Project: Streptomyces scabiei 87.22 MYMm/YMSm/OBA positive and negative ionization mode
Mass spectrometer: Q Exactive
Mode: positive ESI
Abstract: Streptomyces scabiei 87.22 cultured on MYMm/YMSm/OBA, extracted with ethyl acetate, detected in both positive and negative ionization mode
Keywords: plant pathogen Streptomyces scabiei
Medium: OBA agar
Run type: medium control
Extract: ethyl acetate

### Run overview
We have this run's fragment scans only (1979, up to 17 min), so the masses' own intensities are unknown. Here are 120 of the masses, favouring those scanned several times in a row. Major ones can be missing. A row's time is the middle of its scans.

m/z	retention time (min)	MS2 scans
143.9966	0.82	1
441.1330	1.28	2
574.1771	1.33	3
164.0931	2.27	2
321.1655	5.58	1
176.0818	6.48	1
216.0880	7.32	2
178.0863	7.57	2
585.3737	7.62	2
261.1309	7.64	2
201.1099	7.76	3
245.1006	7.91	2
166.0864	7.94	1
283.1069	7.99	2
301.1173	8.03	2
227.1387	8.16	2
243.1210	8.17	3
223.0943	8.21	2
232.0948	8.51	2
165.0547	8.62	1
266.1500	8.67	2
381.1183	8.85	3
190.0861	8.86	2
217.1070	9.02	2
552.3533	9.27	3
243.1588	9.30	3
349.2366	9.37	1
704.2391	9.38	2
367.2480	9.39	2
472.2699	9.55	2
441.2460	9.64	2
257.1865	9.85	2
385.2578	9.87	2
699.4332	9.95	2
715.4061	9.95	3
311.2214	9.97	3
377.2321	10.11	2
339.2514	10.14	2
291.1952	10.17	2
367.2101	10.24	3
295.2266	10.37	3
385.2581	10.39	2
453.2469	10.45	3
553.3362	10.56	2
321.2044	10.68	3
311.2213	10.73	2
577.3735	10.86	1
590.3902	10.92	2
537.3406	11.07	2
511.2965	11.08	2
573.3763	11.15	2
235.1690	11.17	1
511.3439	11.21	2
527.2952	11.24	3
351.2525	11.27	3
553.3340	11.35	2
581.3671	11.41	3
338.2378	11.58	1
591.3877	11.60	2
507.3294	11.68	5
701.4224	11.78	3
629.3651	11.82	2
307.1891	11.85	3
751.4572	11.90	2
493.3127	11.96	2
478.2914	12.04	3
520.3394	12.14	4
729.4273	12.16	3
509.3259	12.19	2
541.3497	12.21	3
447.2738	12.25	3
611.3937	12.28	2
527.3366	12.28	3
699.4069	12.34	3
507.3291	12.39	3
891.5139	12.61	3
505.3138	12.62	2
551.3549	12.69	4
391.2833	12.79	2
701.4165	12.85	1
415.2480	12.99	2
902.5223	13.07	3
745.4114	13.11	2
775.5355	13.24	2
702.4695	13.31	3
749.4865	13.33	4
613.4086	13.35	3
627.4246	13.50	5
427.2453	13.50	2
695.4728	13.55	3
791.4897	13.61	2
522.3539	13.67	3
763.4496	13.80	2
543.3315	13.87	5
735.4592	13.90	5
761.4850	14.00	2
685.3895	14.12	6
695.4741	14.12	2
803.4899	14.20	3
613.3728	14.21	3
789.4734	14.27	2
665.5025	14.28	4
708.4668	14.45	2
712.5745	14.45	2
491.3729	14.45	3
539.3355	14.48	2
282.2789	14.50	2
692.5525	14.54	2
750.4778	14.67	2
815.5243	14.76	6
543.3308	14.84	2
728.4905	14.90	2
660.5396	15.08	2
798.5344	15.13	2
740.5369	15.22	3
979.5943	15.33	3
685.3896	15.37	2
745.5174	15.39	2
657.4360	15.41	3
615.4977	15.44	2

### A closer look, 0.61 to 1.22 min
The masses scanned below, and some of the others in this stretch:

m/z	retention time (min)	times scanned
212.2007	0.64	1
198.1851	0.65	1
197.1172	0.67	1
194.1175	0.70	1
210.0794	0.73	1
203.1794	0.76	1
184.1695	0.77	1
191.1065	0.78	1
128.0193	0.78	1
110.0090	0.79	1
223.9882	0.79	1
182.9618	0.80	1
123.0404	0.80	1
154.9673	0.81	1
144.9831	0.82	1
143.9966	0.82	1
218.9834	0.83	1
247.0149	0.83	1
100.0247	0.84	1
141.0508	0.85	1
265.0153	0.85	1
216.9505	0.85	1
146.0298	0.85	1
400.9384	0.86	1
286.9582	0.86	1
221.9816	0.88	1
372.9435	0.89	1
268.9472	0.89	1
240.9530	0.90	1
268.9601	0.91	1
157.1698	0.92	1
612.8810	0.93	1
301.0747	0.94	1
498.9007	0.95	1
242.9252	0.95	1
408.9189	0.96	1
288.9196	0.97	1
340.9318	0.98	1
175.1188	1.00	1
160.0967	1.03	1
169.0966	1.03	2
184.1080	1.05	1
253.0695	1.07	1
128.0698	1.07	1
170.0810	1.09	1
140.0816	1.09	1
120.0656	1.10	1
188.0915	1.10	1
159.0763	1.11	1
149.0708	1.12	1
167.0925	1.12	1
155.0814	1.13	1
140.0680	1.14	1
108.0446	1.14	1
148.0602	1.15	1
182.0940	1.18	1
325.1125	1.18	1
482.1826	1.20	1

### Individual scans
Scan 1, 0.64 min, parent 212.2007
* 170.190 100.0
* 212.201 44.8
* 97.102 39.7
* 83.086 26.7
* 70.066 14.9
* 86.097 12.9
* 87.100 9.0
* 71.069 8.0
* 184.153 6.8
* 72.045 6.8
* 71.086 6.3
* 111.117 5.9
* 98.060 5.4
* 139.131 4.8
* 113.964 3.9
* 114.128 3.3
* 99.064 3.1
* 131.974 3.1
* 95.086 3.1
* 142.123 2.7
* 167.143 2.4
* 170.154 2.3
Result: C13H26NO+; most likely C13H25NO as [M+H]+. No structure assigned. (p = 0.81)

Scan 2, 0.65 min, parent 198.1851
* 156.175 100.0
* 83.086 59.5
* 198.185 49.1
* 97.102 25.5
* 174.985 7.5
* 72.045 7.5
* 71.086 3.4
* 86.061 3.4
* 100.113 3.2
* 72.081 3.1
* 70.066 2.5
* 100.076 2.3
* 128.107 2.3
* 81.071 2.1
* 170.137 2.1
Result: C12H24NO+; most likely C12H23NO as [M+H]+. No structure assigned. (p = 0.86)

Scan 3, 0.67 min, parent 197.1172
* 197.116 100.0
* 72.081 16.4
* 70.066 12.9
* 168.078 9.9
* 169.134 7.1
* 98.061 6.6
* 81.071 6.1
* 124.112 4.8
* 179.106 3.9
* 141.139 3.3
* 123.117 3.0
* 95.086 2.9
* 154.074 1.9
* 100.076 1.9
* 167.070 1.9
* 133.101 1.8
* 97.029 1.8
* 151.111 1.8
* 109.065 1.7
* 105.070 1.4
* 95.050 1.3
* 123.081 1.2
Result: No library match. Formula: undetermined. Mass differences fit H2O to 179.106, CH2O2 to 151.111, CH2O2 + H2O to 133.101, C2H2O3 to 123.117. By mass alone: 133.101 C10H13+, 124.112 C8H14N+, 123.117 C9H15+, 97.029 C5H5O2+, 95.086 C7H11+.

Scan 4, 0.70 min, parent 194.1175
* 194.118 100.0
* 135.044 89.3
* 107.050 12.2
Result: Tentatively (4-carboxyphenyl)methyl-trimethylazanium, C[N+](C)(C)Cc1ccc(C(=O)O)cc1 or a related isomer (C11H16NO2, [M]+). (p = 0.52).
Candidates for C11H16NO2 [M]+, with the chance of each: (4-carboxyphenyl)methyl-trimethylazanium, C[N+](C)(C)Cc1ccc(C(=O)O)cc1: 34%; (3-carboxyphenyl)methyl-trimethylazanium, C[N+](C)(C)Cc1cccc(C(=O)O)c1: 6%; none of these: 60%

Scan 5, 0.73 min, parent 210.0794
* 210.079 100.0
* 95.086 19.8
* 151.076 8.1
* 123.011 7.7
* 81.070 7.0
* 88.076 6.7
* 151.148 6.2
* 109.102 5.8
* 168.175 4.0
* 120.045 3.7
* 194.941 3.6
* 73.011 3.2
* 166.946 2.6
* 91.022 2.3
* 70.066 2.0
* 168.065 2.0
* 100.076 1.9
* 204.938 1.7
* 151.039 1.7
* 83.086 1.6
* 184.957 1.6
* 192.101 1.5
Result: [M+H]+ of C7H15NO4S; probably 3[N-Morpholino]propane sulfonic acid, O=S(=O)(O)CCCN1CCOCC1 or a near isomer. (p = 0.76).
Candidates, with the chance of each: 3[N-Morpholino]propane sulfonic acid, O=S(=O)(O)CCCN1CCOCC1 as [M+H]+: 24%; 3-[bis(2-hydroxyethyl)amino]propane-1-sulfonic acid, O=S(=O)(O)CCCN(CCO)CCO as [M+H-H2O]+: 9%; none of these: 67%

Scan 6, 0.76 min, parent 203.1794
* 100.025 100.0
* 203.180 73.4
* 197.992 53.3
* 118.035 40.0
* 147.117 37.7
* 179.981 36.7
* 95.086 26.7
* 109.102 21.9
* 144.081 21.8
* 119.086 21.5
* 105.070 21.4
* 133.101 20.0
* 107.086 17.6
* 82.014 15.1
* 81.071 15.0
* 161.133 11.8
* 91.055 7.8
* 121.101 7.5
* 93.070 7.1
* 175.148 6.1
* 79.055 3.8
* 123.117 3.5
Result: Composition C15H23+; not identified further.

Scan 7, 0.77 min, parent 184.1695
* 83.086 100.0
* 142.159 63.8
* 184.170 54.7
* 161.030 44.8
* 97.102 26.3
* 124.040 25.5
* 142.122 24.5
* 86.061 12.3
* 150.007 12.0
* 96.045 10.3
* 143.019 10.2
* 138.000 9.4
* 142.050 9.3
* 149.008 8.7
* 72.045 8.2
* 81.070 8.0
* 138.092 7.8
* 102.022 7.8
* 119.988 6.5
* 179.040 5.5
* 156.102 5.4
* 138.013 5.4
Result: C11H22NO+; most likely C11H21NO as [M+H]+. No structure assigned. (p = 0.81).
Candidates for C11H21NO [M+H]+, with the chance of each: Mairine B, CC1CN(C)CC2C(CO)CCC12: 20%; none of these: 80%

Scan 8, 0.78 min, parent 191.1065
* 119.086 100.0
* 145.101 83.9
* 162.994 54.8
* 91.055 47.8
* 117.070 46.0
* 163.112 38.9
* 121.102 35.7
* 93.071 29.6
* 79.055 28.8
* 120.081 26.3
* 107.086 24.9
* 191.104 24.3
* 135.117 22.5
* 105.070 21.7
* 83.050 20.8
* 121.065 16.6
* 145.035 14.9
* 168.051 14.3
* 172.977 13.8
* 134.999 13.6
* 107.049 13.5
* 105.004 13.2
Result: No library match. Formula: undetermined. Mass differences fit CO to 163.112, CH2O2 to 145.101. By mass alone: 163.112 C11H15O+, 145.101 C11H13+, 119.086 C9H11+, 117.070 C9H9+, 91.055 C7H7+. Commonly read as 91.055 (benzyl or tropylium), though other structures fit.

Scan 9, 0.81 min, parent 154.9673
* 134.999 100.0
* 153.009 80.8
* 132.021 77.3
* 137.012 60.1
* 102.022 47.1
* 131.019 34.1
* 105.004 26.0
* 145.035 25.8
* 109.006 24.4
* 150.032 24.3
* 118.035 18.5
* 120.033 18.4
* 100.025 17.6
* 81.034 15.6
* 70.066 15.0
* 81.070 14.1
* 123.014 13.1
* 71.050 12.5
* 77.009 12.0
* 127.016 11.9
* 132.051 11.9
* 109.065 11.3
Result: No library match. Formula: undetermined.

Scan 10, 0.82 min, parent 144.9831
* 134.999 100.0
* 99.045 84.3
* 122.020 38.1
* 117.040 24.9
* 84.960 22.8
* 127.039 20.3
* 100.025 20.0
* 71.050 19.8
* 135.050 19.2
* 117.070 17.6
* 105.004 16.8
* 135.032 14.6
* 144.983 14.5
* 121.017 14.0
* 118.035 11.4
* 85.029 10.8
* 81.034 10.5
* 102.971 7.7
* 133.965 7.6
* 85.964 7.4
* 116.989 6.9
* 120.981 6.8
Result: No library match. Formula: undetermined.

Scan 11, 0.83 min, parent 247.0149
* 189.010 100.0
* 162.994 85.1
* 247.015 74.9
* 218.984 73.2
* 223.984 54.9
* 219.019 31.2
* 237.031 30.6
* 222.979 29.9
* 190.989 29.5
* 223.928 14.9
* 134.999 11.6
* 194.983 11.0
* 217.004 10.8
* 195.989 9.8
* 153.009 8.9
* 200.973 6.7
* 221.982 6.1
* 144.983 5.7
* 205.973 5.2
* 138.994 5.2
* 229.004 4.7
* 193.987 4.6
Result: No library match. Tentative formulas, best first: C9H8N2NaO3S+, score 0.11. Mass differences fit C2H4 to 218.984, CH2O to 217.004.

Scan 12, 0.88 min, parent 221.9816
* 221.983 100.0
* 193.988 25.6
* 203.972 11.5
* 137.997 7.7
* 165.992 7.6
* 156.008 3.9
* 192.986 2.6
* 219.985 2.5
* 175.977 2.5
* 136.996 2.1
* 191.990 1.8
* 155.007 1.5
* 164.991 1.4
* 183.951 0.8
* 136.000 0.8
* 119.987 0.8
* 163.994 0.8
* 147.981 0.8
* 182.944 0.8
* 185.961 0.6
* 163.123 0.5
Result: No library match. Formula: undetermined. Mass differences fit H2O to 203.972, CO to 193.988.

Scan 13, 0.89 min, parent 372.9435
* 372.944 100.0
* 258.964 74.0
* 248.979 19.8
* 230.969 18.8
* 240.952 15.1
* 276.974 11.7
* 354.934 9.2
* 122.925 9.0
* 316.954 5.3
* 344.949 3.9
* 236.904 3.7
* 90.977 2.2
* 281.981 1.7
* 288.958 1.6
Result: Reads as inorganic or metal-containing ion. (p = 0.80)

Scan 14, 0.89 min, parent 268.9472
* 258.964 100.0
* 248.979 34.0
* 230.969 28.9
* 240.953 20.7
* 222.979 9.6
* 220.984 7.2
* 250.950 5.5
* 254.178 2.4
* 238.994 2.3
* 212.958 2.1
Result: Reads as inorganic or metal-containing ion. (p = 0.80)

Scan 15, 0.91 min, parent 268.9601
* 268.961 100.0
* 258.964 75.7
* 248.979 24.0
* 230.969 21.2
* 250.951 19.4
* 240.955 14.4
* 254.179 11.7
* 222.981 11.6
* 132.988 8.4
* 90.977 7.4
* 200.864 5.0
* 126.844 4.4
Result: Reads as inorganic or metal-containing ion. (p = 0.80)

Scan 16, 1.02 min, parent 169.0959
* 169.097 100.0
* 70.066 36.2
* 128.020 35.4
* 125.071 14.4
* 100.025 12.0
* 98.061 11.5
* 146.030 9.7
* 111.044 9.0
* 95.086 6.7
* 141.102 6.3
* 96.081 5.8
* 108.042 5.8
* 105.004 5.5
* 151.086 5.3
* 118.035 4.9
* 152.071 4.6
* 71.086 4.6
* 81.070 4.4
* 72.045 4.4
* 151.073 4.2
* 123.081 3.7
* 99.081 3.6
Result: C8H13N2O2+; most likely C8H12N2O2 as [M+H]+. No structure assigned. (p = 0.79)

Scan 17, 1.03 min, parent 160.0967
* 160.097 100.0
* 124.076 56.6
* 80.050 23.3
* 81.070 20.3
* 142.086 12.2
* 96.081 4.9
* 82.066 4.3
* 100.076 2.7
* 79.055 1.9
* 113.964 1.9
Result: C7H14NO3+; most likely C7H13NO3 as [M+H]+. No structure assigned. (p = 0.98)

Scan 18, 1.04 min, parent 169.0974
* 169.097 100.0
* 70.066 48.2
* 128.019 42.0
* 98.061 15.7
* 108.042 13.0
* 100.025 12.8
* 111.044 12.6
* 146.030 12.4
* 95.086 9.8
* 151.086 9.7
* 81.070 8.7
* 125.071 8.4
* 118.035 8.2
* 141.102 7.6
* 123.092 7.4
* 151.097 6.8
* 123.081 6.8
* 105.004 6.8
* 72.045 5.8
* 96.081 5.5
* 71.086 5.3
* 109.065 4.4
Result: Composition C8H13N2O2+; not identified further. (p = 0.92).
Candidates for C8H12N2O2 [M+H]+, with the chance of each: Cyclo(-Ala-Pro), CC1N=C(O)C2CCCN2C1=O: 21%; none of these: 79%

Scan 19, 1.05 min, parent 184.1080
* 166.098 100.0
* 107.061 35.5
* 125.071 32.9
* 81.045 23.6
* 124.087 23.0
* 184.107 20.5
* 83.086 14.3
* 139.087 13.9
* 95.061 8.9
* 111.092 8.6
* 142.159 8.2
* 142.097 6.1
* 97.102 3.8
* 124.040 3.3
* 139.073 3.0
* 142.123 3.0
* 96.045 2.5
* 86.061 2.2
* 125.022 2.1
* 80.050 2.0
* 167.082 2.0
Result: C8H14N3O2+; most likely C8H13N3O2 as [M+H]+. No structure assigned. (p = 0.96).
Candidates for C8H13N3O2 [M+H]+, with the chance of each: N-[(2S)-1-hydroxy-3-(1H-imidazol-5-yl)propan-2-yl]acetamide, CC(=O)NC(CO)Cc1c[nH]cn1 (in silico): 21%; none of these: 79%

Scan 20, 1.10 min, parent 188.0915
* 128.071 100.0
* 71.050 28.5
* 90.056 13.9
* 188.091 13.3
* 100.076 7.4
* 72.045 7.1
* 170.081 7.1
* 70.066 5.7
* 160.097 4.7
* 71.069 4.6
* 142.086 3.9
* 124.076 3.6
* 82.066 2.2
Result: C8H14NO4+; most likely C8H13NO4 as [M+H]+. No structure assigned. (p = 0.75)

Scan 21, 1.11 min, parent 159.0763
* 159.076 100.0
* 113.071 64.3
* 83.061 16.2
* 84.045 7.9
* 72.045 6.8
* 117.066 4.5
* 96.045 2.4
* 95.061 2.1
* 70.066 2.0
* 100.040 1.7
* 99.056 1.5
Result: Putatively 5-hydroxyectoine (C6H10N2O3, [M+H]+): OC(=O)C1N=C(C)NCC1O. (Carboxylic acids and derivatives)

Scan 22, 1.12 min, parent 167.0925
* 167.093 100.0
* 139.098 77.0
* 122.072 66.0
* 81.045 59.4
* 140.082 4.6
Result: Composition C7H11N4O+; not identified further. (p = 0.99) Class: Diazines.

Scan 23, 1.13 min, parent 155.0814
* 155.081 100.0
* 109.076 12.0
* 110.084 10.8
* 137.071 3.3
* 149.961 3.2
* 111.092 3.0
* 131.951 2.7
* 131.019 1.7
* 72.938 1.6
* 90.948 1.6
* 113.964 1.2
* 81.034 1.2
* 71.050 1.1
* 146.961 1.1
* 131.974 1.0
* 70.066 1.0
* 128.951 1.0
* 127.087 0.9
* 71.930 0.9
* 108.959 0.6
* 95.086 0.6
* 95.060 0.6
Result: Composition C7H11N2O2+; not identified further. (p = 1.00)

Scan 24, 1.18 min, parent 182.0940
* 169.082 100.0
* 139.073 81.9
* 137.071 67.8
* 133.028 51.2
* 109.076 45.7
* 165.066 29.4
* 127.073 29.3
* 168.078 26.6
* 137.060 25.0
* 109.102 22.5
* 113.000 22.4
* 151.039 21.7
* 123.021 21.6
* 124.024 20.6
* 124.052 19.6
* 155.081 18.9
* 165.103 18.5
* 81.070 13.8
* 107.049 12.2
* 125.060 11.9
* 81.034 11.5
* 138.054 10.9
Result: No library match. Formula: undetermined. Mass differences fit C3H9N to 123.021. By mass alone: 155.081 C7H11N2O2+, 137.071 C7H9N2O+, 109.102 C8H13+, 109.076 C6H9N2+, 81.070 C6H9+.

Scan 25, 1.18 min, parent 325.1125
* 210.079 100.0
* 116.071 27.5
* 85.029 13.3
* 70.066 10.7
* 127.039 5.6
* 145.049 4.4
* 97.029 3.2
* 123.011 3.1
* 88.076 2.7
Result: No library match. Formula: undetermined. By mass alone: 127.039 C6H7O3+, 116.071 C5H10NO2+, 85.029 C4H5O2+.

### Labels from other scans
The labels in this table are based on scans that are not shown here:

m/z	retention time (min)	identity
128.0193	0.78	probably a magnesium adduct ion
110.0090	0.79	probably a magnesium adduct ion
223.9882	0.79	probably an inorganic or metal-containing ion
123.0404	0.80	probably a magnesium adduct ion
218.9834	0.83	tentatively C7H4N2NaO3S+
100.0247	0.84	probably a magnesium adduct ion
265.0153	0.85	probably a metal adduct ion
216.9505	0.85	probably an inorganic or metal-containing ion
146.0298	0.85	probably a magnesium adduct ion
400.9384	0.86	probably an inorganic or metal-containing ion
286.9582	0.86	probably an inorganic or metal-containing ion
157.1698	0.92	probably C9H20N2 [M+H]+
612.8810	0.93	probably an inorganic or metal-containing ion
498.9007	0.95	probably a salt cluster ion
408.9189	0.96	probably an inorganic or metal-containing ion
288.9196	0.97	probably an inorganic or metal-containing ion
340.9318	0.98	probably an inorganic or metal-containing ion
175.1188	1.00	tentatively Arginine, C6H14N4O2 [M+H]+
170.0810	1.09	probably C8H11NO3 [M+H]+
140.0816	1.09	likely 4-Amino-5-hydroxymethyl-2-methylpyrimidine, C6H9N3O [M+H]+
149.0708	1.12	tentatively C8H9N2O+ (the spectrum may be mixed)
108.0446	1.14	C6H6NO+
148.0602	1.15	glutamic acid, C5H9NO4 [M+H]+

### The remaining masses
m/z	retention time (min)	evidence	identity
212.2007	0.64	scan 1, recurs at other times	probably C13H25NO [M+H]+ (perhaps background, or a peak's tail)
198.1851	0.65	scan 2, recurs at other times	probably C12H23NO [M+H]+ (perhaps background, or a peak's tail)
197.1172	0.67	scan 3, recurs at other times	unassigned (perhaps background, or a peak's tail)
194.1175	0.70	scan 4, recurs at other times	tentatively (4-carboxyphenyl)methyl-trimethylazanium or an isomer, C11H16NO2 [M]+, usually a lab contaminant (perhaps background, or a peak's tail)
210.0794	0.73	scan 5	likely 3[N-Morpholino]propane sulfonic acid or an isomer, C7H15NO4S [M+H]+, usually a lab contaminant
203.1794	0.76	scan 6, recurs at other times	probably C15H23+ (perhaps background, or a peak's tail)
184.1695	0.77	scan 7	probably C11H21NO [M+H]+
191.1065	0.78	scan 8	unassigned
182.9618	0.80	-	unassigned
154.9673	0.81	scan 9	unassigned
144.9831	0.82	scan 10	unassigned
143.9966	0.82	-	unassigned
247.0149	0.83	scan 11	unassigned
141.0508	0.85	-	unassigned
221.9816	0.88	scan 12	unassigned
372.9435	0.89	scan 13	probably an inorganic or metal-containing ion
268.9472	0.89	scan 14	probably an inorganic or metal-containing ion
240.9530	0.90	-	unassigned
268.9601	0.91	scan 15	probably an inorganic or metal-containing ion
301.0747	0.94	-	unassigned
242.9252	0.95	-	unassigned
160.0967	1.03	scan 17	probably C7H13NO3 [M+H]+
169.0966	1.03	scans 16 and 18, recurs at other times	probably C8H12N2O2 [M+H]+ (perhaps background, or a peak's tail)
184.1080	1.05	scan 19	probably C8H13N3O2 [M+H]+
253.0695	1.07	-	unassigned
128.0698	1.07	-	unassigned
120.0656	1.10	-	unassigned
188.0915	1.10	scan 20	probably C8H13NO4 [M+H]+
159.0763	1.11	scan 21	putatively 5-hydroxyectoine, C6H10N2O3 [M+H]+
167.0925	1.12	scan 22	C7H11N4O+
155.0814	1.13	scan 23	C7H11N2O2+
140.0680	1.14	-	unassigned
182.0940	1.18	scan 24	unassigned
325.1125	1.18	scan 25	unassigned
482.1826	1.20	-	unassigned